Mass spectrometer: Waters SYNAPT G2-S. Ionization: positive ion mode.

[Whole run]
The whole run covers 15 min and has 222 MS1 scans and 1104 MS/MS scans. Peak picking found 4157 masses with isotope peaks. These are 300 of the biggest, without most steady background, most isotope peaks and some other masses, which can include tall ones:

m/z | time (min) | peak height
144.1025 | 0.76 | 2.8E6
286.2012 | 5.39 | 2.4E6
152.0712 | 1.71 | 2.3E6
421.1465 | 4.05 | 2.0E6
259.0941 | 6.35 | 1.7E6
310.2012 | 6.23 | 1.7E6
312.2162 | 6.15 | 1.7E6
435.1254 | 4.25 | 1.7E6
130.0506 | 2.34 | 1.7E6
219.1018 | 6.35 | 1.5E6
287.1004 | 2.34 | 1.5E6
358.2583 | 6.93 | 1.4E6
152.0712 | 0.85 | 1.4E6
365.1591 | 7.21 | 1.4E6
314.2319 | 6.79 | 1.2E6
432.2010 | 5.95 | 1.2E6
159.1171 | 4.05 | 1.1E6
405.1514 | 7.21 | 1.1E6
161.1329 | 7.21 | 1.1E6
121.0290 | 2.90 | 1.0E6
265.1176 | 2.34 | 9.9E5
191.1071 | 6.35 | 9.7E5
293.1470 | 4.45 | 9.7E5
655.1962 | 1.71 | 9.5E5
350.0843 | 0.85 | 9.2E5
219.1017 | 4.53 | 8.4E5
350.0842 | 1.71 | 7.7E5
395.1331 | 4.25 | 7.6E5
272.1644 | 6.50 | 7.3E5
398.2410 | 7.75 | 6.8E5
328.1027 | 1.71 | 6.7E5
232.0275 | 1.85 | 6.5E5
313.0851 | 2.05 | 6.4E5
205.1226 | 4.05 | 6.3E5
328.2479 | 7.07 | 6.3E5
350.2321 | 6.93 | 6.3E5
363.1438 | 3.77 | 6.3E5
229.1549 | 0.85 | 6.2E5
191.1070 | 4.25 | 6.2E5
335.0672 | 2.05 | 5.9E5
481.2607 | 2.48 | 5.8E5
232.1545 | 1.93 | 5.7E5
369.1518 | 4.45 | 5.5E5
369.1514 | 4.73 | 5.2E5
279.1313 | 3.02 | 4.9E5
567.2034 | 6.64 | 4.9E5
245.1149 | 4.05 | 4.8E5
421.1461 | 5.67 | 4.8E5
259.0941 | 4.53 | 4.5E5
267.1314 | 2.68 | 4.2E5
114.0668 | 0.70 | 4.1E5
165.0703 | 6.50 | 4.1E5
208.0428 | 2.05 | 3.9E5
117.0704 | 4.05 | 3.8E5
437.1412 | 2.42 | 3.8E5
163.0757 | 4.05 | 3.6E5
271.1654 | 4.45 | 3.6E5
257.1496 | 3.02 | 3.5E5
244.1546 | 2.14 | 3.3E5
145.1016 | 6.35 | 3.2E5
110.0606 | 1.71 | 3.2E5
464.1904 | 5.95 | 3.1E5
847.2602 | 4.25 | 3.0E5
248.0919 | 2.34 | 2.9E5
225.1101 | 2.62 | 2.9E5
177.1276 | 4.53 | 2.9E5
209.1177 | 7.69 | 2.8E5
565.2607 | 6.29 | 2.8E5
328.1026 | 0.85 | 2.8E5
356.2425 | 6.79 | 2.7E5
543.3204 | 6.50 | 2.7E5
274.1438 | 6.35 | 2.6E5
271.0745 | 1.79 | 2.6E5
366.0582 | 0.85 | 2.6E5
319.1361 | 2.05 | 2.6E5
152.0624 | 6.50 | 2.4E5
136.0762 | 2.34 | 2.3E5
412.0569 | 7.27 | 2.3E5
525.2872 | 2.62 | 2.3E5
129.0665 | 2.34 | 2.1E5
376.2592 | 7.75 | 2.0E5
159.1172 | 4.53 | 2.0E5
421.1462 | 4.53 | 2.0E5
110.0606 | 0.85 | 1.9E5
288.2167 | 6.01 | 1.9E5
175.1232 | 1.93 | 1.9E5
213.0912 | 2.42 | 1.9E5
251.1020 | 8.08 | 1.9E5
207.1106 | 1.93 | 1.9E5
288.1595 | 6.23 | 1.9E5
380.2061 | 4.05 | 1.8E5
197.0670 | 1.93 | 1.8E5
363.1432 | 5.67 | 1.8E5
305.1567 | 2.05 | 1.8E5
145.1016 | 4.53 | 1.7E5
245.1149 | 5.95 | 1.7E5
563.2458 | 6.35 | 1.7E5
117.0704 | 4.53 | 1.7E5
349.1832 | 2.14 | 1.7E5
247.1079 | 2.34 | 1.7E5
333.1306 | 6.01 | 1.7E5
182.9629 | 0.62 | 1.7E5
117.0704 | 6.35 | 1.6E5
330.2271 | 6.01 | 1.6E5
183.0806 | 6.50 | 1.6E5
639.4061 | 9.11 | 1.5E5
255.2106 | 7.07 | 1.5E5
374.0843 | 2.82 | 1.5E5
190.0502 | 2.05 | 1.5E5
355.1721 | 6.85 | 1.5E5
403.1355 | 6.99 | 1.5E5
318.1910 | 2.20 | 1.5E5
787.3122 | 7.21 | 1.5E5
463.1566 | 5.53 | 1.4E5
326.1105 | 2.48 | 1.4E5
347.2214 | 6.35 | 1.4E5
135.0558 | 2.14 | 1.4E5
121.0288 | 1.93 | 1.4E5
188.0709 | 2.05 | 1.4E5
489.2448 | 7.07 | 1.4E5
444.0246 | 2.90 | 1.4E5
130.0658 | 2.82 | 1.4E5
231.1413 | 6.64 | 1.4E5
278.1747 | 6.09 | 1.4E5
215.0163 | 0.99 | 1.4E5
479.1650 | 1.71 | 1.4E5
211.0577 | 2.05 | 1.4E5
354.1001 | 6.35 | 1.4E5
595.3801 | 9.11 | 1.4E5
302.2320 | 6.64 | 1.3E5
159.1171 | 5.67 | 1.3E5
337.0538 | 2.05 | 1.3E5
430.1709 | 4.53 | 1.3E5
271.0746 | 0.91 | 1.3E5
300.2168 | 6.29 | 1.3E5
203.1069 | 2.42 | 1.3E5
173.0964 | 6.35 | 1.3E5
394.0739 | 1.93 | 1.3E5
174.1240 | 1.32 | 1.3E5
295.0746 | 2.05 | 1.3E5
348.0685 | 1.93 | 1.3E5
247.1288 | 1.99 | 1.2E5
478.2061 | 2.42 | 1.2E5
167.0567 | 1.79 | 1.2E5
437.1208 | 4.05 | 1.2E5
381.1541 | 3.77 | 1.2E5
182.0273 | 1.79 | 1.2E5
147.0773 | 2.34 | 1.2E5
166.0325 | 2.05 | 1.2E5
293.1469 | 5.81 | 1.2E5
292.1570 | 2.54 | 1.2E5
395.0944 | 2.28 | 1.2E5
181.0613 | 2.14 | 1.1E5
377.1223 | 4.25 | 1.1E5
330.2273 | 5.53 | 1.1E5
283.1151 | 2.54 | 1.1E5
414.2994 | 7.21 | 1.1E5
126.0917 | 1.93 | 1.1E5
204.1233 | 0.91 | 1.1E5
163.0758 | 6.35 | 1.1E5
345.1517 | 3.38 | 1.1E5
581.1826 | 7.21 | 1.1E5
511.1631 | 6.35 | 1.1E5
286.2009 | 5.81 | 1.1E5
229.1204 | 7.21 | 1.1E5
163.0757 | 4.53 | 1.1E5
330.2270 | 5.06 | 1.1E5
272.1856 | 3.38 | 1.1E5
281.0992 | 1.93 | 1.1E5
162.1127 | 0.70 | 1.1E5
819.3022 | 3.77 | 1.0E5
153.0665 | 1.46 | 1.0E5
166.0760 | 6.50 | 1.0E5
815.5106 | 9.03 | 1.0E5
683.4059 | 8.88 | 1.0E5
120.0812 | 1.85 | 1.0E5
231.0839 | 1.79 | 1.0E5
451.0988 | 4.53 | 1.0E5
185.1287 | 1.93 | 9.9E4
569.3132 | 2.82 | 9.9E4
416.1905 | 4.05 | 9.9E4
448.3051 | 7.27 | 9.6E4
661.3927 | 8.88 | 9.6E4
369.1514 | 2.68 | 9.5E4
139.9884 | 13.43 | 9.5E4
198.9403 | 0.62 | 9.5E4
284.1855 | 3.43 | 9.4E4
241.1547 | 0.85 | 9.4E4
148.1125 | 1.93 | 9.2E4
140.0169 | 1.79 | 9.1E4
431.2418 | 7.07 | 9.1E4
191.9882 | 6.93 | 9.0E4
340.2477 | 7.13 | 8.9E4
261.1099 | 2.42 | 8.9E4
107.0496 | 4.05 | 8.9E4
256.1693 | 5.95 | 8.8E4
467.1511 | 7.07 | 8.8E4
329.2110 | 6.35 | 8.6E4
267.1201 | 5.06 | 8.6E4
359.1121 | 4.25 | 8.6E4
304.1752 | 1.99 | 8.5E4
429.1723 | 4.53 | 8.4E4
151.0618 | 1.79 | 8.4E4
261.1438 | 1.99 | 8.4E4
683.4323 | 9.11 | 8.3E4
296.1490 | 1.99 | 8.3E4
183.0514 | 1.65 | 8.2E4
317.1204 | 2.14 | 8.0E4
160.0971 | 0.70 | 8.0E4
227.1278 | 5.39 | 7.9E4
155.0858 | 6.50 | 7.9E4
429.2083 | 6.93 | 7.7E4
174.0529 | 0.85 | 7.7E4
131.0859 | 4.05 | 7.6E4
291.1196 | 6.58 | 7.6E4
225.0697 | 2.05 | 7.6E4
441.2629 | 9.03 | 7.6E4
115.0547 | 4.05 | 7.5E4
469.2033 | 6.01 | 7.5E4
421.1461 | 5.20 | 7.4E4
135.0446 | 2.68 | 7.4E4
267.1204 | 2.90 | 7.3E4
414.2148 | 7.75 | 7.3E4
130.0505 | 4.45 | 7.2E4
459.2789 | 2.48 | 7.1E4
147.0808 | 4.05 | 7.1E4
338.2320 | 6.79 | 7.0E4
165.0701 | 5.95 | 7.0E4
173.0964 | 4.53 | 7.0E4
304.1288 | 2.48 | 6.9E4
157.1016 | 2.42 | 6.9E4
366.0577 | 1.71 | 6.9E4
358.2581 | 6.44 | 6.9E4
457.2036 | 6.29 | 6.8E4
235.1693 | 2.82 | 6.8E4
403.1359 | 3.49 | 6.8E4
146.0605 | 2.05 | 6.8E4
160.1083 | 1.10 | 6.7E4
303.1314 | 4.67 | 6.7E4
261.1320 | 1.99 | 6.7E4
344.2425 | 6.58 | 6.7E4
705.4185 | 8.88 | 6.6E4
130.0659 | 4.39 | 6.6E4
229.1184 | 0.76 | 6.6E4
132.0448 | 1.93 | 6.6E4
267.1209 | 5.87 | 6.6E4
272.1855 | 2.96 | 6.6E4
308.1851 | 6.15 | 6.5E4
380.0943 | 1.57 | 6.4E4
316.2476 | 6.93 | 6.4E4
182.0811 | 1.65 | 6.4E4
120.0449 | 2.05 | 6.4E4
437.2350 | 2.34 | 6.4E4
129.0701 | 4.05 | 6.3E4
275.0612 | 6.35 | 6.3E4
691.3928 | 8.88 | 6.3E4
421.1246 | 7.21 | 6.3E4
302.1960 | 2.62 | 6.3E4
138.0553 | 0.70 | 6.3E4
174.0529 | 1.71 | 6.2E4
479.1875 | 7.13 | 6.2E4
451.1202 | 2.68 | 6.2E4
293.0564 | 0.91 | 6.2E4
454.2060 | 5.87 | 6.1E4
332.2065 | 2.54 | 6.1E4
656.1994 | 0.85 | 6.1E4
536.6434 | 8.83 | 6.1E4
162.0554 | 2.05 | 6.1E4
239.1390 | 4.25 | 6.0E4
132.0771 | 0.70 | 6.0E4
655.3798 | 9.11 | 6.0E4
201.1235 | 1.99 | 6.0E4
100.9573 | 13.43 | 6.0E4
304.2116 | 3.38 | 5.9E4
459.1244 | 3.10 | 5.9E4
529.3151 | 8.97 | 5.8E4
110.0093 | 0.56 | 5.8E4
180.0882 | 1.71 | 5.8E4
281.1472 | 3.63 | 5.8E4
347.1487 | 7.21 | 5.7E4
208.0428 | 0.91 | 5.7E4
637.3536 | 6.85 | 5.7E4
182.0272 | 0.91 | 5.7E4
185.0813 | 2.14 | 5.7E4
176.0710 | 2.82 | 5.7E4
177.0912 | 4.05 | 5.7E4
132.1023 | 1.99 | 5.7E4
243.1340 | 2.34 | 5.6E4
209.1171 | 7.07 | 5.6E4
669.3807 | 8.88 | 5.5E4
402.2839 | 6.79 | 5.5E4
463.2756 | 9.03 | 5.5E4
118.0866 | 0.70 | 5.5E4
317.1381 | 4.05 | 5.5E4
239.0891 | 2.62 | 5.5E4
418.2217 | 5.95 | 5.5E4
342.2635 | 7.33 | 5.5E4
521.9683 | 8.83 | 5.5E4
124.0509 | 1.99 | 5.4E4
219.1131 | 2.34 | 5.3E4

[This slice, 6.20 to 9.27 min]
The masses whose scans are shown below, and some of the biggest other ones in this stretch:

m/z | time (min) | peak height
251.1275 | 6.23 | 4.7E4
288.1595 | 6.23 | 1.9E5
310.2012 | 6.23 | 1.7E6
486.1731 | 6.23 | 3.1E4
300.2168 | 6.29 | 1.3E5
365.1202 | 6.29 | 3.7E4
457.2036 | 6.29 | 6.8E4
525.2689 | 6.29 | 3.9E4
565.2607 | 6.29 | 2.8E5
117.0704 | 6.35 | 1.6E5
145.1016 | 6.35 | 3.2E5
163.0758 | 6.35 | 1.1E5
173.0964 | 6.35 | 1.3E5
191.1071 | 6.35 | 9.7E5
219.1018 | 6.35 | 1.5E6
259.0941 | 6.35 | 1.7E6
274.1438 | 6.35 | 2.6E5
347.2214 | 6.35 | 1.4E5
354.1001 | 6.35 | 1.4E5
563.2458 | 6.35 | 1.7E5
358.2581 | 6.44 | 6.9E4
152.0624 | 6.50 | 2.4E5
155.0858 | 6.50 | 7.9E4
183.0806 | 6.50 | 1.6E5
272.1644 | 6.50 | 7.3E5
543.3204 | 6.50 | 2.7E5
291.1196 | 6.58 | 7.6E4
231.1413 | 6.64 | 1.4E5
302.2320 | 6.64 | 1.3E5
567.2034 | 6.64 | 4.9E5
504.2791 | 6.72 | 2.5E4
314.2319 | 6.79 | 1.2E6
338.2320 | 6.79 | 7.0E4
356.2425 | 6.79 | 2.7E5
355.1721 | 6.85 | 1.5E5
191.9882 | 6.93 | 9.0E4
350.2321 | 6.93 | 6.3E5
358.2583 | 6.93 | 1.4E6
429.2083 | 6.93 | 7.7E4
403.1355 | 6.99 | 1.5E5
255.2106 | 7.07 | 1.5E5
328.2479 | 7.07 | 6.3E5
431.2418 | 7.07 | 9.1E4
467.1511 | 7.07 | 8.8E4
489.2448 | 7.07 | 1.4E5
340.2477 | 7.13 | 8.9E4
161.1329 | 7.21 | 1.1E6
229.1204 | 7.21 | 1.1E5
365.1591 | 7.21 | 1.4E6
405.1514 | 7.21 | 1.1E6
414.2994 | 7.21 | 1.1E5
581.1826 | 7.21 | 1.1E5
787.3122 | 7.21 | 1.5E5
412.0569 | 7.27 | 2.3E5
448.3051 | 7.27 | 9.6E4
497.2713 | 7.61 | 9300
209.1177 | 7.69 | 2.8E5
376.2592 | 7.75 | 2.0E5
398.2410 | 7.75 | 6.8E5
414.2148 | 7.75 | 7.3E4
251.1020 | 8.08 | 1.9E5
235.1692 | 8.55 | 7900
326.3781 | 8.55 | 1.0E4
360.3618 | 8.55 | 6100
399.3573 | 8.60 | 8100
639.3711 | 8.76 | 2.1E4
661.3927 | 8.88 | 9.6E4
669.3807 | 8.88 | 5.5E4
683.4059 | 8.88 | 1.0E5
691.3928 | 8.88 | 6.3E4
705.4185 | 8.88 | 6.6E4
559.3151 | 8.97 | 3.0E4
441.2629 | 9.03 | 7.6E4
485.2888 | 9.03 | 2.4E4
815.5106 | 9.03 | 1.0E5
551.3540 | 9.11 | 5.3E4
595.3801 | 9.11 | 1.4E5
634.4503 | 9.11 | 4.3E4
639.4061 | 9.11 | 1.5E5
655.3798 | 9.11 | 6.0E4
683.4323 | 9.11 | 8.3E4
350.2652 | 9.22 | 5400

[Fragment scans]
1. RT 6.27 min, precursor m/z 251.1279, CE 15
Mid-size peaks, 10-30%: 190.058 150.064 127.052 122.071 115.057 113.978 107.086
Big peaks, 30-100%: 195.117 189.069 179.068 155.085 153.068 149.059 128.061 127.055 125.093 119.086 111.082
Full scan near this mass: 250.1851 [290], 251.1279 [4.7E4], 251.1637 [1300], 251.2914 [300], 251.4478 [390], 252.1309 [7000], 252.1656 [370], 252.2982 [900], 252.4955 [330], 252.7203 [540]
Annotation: Composition C14H19O4+; not identified further. Some main peaks are unassigned, so the spectrum may be mixed.

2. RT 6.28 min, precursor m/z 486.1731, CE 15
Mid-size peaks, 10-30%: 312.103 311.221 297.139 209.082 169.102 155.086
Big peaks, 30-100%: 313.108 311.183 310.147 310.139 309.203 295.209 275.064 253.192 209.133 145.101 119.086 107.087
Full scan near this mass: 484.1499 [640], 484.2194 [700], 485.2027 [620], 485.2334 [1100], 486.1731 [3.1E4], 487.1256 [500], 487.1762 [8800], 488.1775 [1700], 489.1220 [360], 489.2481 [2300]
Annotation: C23H29NNaO9+; most likely C23H29NO9 as [M+Na]+. No structure assigned. Another ion of the same compound would help confirm this. Estimated probability 0.80.
Peak formulas, by exact mass: 313.108 = C18H17O5+; 311.183 = C17H27O5+; 209.133 = C16H17+; 209.082 = C11H13O4+; 169.102 = C13H13+; 155.086 = C12H11+; 145.101 = C11H13+; 119.086 = C9H11+; 107.087 = C8H11+

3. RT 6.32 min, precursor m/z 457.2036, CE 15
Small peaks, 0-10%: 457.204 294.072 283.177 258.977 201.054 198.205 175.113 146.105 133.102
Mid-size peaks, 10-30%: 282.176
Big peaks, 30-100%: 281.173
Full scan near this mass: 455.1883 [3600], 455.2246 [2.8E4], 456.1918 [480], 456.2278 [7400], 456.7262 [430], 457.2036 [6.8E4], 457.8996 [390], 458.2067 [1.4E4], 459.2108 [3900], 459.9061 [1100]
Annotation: Reads as metal adduct ion. Estimated probability 0.64.

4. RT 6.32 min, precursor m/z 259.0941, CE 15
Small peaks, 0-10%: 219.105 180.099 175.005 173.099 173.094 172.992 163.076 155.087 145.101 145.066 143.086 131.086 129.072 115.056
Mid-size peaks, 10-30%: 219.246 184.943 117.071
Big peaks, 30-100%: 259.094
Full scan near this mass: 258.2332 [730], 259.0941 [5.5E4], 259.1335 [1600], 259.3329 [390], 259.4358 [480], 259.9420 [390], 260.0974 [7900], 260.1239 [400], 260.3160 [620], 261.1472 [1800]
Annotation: Composition C13H16NaO4+; not identified further. Another ion of the same compound would help confirm this.

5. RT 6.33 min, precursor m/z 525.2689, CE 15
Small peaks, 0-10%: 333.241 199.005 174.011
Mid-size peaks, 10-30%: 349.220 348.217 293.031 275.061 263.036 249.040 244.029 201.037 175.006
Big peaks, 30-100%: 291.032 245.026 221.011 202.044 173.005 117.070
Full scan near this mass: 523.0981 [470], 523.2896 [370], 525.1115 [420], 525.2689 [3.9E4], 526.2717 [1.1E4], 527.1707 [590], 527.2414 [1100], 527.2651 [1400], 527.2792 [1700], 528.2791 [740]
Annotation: Ion formula probably C27H41O10+. This scan alone may not settle the call. Some main peaks are unassigned, so the spectrum may be mixed.

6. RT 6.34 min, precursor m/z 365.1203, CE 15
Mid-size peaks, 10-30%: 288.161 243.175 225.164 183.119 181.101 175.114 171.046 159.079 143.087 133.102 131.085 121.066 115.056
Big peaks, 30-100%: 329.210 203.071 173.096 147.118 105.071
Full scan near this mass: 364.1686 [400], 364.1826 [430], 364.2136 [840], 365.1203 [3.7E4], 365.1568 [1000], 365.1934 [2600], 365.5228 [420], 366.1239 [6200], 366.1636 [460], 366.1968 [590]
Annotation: By mass alone: 143.087 C11H11+, 133.102 C10H13+, 115.056 C9H7+, 105.071 C8H9+. Formula: undetermined. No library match.

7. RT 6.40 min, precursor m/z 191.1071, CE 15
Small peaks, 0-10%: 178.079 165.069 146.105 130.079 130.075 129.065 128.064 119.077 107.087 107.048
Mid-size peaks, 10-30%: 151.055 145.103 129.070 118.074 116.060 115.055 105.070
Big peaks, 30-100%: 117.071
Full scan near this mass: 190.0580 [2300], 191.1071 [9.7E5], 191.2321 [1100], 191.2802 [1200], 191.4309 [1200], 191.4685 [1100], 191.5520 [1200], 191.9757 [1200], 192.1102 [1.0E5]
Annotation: Composition C12H15O2+; not identified further. This scan alone may not settle the call. Estimated probability 0.96.
Peak formulas, by exact mass: 145.103 = C11H13+; 129.070 = C10H9+; 117.071 = C9H9+; 115.055 = C9H7+; 107.048 = C7H7O+; 105.070 = C8H9+
Candidates for C12H14O2 [M+H]+, with the chance of each: Ligustilide, CCCC=C1OC(=O)C2=C1CCC=C2 (0.41); 3-but-1-enyl-4,5-dihydro-3H-2-benzofuran-1-one, CCC=CC1OC(=O)C2=C1CCC=C2 (0.08); CCC1CC12OC(=O)C1=C2CCC=C1 (0.03); not listed (0.48)

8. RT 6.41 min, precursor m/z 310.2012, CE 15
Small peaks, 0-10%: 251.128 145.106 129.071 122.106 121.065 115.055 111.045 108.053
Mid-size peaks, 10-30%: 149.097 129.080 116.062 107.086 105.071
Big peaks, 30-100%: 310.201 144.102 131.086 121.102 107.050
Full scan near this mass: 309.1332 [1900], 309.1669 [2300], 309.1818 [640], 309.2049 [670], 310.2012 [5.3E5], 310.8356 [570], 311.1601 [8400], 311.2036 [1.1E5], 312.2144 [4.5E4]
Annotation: Tentatively the lipid CAR 10:3 (C17H27NO4, [M+H]+). Estimated probability 0.54.
Peak formulas, by exact mass: 310.201 = precursor; 251.128 = C14H19O4+; 149.097 = C10H13O+; 144.102 = C7H14NO2+; 131.086 = C10H11+; 129.071 = C10H9+; 121.102 = C9H13+; 121.065 = C8H9O+; 115.055 = C9H7+; 111.045 = C6H7O2+; 107.086 = C8H11+; 107.050 = C7H7O+; 105.071 = C8H9+

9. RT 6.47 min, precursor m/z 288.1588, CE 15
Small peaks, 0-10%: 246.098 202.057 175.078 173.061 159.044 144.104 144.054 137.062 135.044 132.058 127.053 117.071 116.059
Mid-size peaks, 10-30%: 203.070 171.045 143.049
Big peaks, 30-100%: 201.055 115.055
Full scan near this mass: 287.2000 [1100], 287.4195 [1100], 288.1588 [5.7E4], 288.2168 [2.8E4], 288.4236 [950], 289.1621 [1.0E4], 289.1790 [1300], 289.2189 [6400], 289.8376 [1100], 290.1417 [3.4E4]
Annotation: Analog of Piperyline (O=C(C=CC=Cc1ccc2c(c1)OCO2)N1CCCC1); mass difference +16.0313, +CH4. Likely C17H21NO3, observed as [M+H]+. The link is tentative.
Peak formulas, by exact mass: 201.055 = C12H9O3+; 173.061 = C11H9O2+; 171.045 = C11H7O2+; 159.044 = C10H7O2+; 143.049 = C10H7O+; 135.044 = C8H7O2+; 117.071 = C9H9+; 115.055 = C9H7+

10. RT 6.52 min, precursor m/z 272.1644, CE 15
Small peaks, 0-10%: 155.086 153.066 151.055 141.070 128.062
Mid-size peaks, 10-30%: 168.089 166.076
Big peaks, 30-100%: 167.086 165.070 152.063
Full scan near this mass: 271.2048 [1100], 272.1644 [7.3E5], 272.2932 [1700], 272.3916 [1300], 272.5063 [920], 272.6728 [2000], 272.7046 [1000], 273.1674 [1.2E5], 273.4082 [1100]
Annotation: [M+H]+, C17H21NO2, C[N+](C)([O-])CCOC(c1ccccc1)c1ccccc1, Diphenhydramine-N-oxide [level 2].
Peak formulas, by exact mass: 167.086 = C13H11+; 155.086 = C12H11+; 141.070 = C11H9+

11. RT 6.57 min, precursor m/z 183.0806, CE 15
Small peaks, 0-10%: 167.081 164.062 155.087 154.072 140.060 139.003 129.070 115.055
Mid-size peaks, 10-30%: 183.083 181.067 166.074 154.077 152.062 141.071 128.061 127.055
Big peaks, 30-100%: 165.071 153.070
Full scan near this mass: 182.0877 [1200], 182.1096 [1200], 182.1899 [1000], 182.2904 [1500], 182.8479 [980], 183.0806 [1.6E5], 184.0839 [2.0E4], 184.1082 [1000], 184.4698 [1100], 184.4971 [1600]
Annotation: Composition C13H11O+; not identified further. Estimated probability 0.99.
Peak formulas, by exact mass: 183.083 = precursor; 165.071 = C13H9+; 155.087 = C12H11+; 153.070 = C12H9+; 141.071 = C11H9+; 129.070 = C10H9+; 127.055 = C10H7+; 115.055 = C9H7+

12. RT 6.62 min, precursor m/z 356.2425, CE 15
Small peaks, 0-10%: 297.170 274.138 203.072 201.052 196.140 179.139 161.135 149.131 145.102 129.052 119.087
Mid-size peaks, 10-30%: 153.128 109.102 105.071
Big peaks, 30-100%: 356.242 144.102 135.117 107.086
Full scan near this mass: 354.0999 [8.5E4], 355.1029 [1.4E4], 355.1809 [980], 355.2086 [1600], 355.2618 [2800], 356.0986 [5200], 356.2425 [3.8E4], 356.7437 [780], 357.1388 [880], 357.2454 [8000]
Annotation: Composition C19H34NO5+; not identified further. Another ion of the same compound would help confirm this. Estimated probability 0.94.
Peak formulas, by exact mass: 356.242 = precursor; 297.170 = C16H25O5+; 153.128 = C10H17O+; 149.131 = C11H17+; 144.102 = C7H14NO2+; 135.117 = C10H15+; 119.087 = C9H11+; 109.102 = C8H13+; 107.086 = C8H11+; 105.071 = C8H9+

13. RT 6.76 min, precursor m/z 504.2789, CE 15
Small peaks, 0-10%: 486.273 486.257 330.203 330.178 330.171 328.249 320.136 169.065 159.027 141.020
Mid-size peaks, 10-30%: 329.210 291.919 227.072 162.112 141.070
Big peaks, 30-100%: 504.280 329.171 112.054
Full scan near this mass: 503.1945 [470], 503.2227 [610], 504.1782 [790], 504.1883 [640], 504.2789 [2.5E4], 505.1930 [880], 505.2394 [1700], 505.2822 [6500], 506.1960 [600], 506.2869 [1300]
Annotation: Mass differences fit C6H8O6 to 328.249. By mass alone: 141.070 C11H9+. Formula: undetermined. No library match.

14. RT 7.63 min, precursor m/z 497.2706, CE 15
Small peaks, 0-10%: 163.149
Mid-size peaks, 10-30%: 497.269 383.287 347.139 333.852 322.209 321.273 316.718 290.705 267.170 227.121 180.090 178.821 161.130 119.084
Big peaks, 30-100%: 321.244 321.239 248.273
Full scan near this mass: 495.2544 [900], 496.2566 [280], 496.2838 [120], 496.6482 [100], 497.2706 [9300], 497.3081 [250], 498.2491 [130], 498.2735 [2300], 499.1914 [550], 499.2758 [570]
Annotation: Mass differences fit C6H8O6 to 321.239. By mass alone: 163.149 C12H19+. Formula: undetermined. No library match.

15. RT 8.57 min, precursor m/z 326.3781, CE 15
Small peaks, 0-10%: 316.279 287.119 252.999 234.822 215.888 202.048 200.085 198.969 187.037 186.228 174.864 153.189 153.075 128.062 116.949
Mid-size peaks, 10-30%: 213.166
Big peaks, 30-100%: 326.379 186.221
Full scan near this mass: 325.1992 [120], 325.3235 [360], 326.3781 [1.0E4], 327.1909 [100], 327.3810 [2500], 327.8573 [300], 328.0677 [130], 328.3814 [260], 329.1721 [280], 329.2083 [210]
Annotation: [M]+ of C22H48N; a weak lead is Didecyl-dimethylammonium, CCCCCCCCCC[N+](C)(C)CCCCCCCCCC or something close to it.

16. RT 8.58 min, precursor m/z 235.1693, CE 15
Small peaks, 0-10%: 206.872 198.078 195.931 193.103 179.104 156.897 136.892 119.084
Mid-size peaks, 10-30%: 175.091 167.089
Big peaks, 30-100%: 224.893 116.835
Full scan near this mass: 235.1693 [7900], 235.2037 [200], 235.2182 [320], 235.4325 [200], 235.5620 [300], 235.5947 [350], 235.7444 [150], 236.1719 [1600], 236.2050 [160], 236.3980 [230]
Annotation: Ion formula probably C15H23O2+. This scan alone may not settle the call. Some main peaks are unassigned, so the spectrum may be mixed.

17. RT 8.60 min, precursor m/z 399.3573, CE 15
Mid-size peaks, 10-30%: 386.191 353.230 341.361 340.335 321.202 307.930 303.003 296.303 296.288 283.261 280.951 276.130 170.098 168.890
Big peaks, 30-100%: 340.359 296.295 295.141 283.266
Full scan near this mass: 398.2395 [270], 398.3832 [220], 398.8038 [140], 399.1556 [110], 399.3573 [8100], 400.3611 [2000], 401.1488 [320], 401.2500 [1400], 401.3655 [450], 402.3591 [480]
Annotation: Ion formula probably C23H47N2O3+. This scan alone may not settle the call. Some main peaks are unassigned, so the spectrum may be mixed.

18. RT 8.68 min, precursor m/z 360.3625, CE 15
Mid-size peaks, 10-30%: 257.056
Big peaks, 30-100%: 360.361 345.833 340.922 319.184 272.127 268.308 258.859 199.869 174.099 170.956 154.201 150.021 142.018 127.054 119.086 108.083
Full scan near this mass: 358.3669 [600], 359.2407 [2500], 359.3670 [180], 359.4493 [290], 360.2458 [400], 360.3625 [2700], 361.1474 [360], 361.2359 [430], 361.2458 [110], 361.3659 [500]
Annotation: Ion formula probably C25H46N+. This scan alone may not settle the call. Some main peaks are unassigned, so the spectrum may be mixed.

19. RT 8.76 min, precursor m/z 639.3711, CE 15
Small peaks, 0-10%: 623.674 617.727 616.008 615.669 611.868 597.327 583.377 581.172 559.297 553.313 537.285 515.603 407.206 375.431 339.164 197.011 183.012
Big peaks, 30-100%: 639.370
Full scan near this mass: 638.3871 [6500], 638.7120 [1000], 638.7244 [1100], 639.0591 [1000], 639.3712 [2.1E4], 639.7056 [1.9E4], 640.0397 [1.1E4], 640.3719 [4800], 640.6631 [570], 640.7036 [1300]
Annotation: Formula: undetermined. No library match. The spectrum may be mixed.

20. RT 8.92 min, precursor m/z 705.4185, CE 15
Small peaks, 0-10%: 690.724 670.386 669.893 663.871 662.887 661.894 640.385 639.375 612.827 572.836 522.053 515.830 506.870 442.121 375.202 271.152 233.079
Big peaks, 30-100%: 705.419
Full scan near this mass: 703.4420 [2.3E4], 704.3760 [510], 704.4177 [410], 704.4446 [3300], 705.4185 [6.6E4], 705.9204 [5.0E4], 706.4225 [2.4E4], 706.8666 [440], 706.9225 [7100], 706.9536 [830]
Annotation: Ion formula probably C37H62NaO11+. Another ion of the same compound would help confirm this.

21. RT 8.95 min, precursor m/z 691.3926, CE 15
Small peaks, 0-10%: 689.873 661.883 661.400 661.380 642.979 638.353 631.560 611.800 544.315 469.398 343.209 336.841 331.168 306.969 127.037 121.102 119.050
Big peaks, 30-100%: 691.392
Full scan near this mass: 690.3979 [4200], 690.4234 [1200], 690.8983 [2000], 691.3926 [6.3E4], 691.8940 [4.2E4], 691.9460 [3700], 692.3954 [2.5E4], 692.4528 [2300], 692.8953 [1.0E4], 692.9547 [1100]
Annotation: Reads as multiply charged ion. Another ion of the same compound would help confirm this. Estimated probability 0.90.

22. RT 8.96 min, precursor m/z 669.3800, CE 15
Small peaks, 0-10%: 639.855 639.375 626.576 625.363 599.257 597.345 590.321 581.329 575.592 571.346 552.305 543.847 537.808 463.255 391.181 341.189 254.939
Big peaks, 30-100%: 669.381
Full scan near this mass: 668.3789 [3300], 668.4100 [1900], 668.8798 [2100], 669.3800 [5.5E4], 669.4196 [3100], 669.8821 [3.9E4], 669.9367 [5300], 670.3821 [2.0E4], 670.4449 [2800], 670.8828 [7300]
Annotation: Reads as multiply charged ion. Another ion of the same compound would help confirm this. Estimated probability 0.90.

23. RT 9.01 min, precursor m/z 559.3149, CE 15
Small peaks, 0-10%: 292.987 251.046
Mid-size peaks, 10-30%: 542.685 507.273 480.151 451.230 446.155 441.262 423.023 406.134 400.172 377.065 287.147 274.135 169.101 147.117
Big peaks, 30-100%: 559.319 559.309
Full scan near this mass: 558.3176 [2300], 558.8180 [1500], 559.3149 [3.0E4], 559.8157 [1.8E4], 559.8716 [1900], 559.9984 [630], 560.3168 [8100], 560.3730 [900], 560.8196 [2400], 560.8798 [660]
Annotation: By mass alone: 169.101 C13H13+, 147.117 C11H15+. Formula: undetermined. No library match.

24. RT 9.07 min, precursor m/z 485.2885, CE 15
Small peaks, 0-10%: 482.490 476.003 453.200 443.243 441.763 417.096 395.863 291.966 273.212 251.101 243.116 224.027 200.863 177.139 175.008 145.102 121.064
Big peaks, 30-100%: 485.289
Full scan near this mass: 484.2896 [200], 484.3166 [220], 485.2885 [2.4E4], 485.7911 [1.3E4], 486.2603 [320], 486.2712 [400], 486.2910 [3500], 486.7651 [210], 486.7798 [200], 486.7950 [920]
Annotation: Mass differences fit C3H6 to 443.243. By mass alone: 145.102 C11H13+. Formula: undetermined. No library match.

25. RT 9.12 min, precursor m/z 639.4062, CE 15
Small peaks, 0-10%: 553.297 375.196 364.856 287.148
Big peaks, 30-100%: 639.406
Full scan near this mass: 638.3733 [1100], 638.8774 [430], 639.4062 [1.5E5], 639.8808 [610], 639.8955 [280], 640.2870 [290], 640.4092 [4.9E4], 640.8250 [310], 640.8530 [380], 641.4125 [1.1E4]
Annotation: Ion formula probably C33H60NaO10+. Estimated probability 0.60.
Peak formulas, by exact mass: 639.406 = precursor; 553.297 = C27H46NaO10+
Candidates for C33H60O10 [M+Na]+, with the chance of each: Nonoxynol-9, CCCCCCCCCc1ccc(OCCOCCOCCOCCOCCOCCOCCOCCOCCO)cc1 (0.48); not listed (0.52)

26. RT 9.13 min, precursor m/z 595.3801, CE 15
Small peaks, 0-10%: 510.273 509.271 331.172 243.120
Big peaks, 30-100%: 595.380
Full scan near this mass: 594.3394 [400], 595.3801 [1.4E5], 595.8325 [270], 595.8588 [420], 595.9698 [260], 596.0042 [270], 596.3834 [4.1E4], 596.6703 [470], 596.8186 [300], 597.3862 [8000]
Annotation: Ion formula probably C31H56NaO9+. Estimated probability 0.52.
Peak formulas, by exact mass: 595.380 = precursor; 509.271 = C25H42NaO9+; 331.172 = C14H28NaO7+; 243.120 = C10H20NaO5+
Candidates for C31H56O9 [M+Na]+, with the chance of each: CCCCCCC(C)(C)c1ccc(OCCOCCOCCOCCOCCOCCOCCOCCO)cc1 (0.06); COCCOCCOCCOCCOCCOCCOCCOCCOc1ccc(C(C)(C)CC(C)(C)C)cc1 (in silico) (0.04); not listed (0.90)

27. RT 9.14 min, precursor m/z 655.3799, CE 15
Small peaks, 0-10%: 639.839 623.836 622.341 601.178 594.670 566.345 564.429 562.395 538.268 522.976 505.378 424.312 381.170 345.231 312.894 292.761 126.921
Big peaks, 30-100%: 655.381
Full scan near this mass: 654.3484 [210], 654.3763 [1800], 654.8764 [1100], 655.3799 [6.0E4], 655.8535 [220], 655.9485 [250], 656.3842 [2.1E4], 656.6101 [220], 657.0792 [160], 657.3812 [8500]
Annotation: Appears at about the same time as scan 25, and together they fit one molecule, C33H60O10, as [M+Na]+ there and [M+K]+ here. That would make the ion C33H60KO10+.

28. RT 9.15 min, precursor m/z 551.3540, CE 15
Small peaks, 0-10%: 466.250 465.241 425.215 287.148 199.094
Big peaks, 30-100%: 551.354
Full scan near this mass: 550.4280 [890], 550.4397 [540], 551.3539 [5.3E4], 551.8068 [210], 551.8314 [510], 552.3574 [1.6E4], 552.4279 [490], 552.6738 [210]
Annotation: C29H52NaO8+; most likely C29H52O8 as [M+Na]+. No structure assigned.

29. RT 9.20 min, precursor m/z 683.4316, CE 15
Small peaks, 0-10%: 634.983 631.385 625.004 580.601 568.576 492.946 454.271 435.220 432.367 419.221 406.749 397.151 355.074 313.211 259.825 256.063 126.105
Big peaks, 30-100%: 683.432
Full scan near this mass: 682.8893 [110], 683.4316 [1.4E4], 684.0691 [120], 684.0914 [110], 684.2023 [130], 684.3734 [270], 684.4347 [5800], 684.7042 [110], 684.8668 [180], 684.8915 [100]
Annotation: Ion formula probably C37H63O11+. This scan alone may not settle the call.

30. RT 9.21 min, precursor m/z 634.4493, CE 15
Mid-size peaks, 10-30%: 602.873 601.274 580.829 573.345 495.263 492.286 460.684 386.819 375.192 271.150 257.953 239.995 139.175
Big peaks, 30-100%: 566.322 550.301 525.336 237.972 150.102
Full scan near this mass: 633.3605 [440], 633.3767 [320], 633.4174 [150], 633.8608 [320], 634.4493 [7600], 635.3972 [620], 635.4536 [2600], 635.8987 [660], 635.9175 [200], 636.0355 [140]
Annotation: Elutes with scan 25, and together they fit one molecule, C33H60O10, as [M+Na]+ there and [M+NH4]+ here. That would make the ion C33H64NO10+.

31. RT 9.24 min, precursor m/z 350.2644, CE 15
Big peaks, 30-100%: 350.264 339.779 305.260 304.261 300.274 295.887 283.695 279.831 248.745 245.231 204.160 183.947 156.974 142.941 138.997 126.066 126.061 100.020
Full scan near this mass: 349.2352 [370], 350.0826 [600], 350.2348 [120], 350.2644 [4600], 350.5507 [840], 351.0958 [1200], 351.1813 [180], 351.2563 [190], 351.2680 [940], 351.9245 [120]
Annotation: Mass differences fit CH2O2 to 304.261. Formula: undetermined. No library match.

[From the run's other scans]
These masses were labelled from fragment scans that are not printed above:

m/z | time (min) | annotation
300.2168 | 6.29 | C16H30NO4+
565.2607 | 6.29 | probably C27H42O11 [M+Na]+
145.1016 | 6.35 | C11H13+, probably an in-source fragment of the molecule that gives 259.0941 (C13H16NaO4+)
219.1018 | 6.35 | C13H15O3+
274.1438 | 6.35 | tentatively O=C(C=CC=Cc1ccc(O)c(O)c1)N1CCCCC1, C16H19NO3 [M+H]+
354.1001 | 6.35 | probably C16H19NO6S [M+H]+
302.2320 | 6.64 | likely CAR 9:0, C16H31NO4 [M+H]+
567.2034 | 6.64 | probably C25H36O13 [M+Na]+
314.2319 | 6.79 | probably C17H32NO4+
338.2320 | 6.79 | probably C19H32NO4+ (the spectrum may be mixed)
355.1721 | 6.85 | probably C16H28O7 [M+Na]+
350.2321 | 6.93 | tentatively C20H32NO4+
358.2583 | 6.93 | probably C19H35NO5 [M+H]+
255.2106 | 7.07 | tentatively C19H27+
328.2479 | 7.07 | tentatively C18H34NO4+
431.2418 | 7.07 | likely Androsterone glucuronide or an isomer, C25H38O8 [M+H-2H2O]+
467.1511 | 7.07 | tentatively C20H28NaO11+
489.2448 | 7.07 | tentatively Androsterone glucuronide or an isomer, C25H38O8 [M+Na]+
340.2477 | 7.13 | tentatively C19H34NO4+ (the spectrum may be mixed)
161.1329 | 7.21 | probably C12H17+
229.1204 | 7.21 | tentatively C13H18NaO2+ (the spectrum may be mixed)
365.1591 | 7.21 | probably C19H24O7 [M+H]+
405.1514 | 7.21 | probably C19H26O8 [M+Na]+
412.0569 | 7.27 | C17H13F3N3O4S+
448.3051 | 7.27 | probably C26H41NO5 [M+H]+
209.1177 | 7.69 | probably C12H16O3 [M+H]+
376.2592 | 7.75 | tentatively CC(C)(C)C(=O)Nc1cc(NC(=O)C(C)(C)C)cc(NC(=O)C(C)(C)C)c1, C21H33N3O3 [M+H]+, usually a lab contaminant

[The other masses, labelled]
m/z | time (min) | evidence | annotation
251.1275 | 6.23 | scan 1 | probably C14H19O4+ (the spectrum may be mixed)
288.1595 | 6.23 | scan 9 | probably C17H21NO3 [M+H]+
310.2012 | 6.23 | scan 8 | tentatively CAR 10:3, C17H27NO4 [M+H]+
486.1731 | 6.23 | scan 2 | probably C23H29NO9 [M+Na]+
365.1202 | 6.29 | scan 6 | unknown
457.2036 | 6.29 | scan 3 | probably a metal adduct ion
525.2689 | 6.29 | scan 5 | tentatively C27H41O10+ (the spectrum may be mixed)
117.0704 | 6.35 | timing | probably an in-source fragment of the molecule that gives 259.0941 (C13H16NaO4+)
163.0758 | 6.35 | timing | probably an in-source fragment of the molecule that gives 259.0941 (C13H16NaO4+)
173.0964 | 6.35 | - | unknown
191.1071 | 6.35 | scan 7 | probably C12H15O2+
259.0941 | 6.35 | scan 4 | probably C13H16NaO4+
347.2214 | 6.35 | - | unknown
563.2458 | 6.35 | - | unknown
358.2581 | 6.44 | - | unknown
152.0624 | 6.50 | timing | probably an in-source fragment of the molecule that gives 272.1644 (putatively Diphenhydramine-N-oxide)
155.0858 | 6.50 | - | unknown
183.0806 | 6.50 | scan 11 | C13H11O+
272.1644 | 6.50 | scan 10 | putatively Diphenhydramine-N-oxide, C17H21NO2 [M+H]+
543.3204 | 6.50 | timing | probably [2M+H]+ of the molecule that gives 272.1644 (putatively Diphenhydramine-N-oxide)
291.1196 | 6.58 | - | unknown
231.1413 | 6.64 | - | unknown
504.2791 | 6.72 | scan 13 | unknown
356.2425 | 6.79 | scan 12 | probably C19H34NO5+
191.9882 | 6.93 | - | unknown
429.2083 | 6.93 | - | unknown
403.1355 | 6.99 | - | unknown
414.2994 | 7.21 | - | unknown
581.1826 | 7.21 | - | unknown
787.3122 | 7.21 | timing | probably [2M+Na]+ of the molecule that gives 405.1514 (C19H26O8)
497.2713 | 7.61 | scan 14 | unknown
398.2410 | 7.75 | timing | probably [M+Na]+ of the molecule that gives 376.2592 (C21H33N3O3), usually a lab contaminant
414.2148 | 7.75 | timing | probably [M+K]+ of the molecule that gives 376.2592 (C21H33N3O3), usually a lab contaminant
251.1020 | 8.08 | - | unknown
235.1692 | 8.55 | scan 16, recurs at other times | tentatively C15H23O2+ (the spectrum may be mixed) (perhaps background, or a peak's tail)
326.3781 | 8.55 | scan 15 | tentatively Didecyl-dimethylammonium or an isomer, C22H48N [M]+, usually a lab contaminant
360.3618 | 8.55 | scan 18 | tentatively C25H46N+ (the spectrum may be mixed)
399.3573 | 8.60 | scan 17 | tentatively C23H47N2O3+ (the spectrum may be mixed)
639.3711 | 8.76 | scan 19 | unknown
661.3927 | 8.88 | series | probably an ethoxylated polymer, one of a series 44.026 Da apart in neutral mass
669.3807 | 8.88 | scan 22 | probably a multiply charged ion, in a PEG-type series, so probably a contaminant
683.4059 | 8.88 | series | probably an ethoxylated polymer, one of a series 44.026 Da apart in neutral mass
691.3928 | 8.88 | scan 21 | probably a multiply charged ion, in a PEG-type series, so probably a contaminant
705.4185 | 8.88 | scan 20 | tentatively C37H62NaO11+, in a PEG-type series, so probably a contaminant
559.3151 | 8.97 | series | probably an ethoxylated polymer, one of a series 44.026 Da apart in neutral mass
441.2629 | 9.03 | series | probably an ethoxylated polymer, one of a series 44.026 Da apart in neutral mass
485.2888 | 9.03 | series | probably an ethoxylated polymer, one of a series 44.026 Da apart in neutral mass
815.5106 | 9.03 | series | probably an ethoxylated polymer, one of a series 44.026 Da apart in neutral mass
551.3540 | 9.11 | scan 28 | probably C29H52O8 [M+Na]+, in a PEG-type series, so probably a contaminant
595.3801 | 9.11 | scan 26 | tentatively C31H56NaO9+, in a PEG-type series, so probably a contaminant
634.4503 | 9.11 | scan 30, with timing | probably [M+NH4]+ of the molecule that gives 639.4061 (tentatively C33H60O10), in a PEG-type series, so probably a contaminant
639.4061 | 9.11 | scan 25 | tentatively C33H60NaO10+, which with 634.4503 and 655.3798 fits [M+Na]+ of C33H60O10, in a PEG-type series, so probably a contaminant
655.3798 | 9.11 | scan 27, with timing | probably [M+K]+ of the molecule that gives 639.4061 (tentatively C33H60O10), in a PEG-type series, so probably a contaminant
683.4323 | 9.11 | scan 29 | tentatively C37H63O11+, in a PEG-type series, so probably a contaminant
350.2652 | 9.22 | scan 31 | unknown

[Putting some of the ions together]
- At 6.50 min, 3 masses probably come from one molecule, putatively Diphenhydramine-N-oxide (C17H21NO2): 272.1644 [M+H]+, 543.3204 [2M+H]+ and 152.0624 fragment.
- At 7.21 min, 2 masses probably come from one molecule, C19H26O8: 405.1514 [M+Na]+ and 787.3122 [2M+Na]+.
- At 7.75 min, 3 masses probably come from one molecule, tentatively CC(C)(C)C(=O)Nc1cc(NC(=O)C(C)(C)C)cc(NC(=O)C(C)(C)C)c1 (C21H33N3O3), usually a lab contaminant: 376.2592 [M+H]+, 398.2410 [M+Na]+ and 414.2148 [M+K]+.
- At 9.11 min, 3 masses probably come from one molecule, C33H60O10, in a PEG-type series, so probably a contaminant: 639.4061 [M+Na]+, 634.4503 [M+NH4]+ and 655.3798 [M+K]+.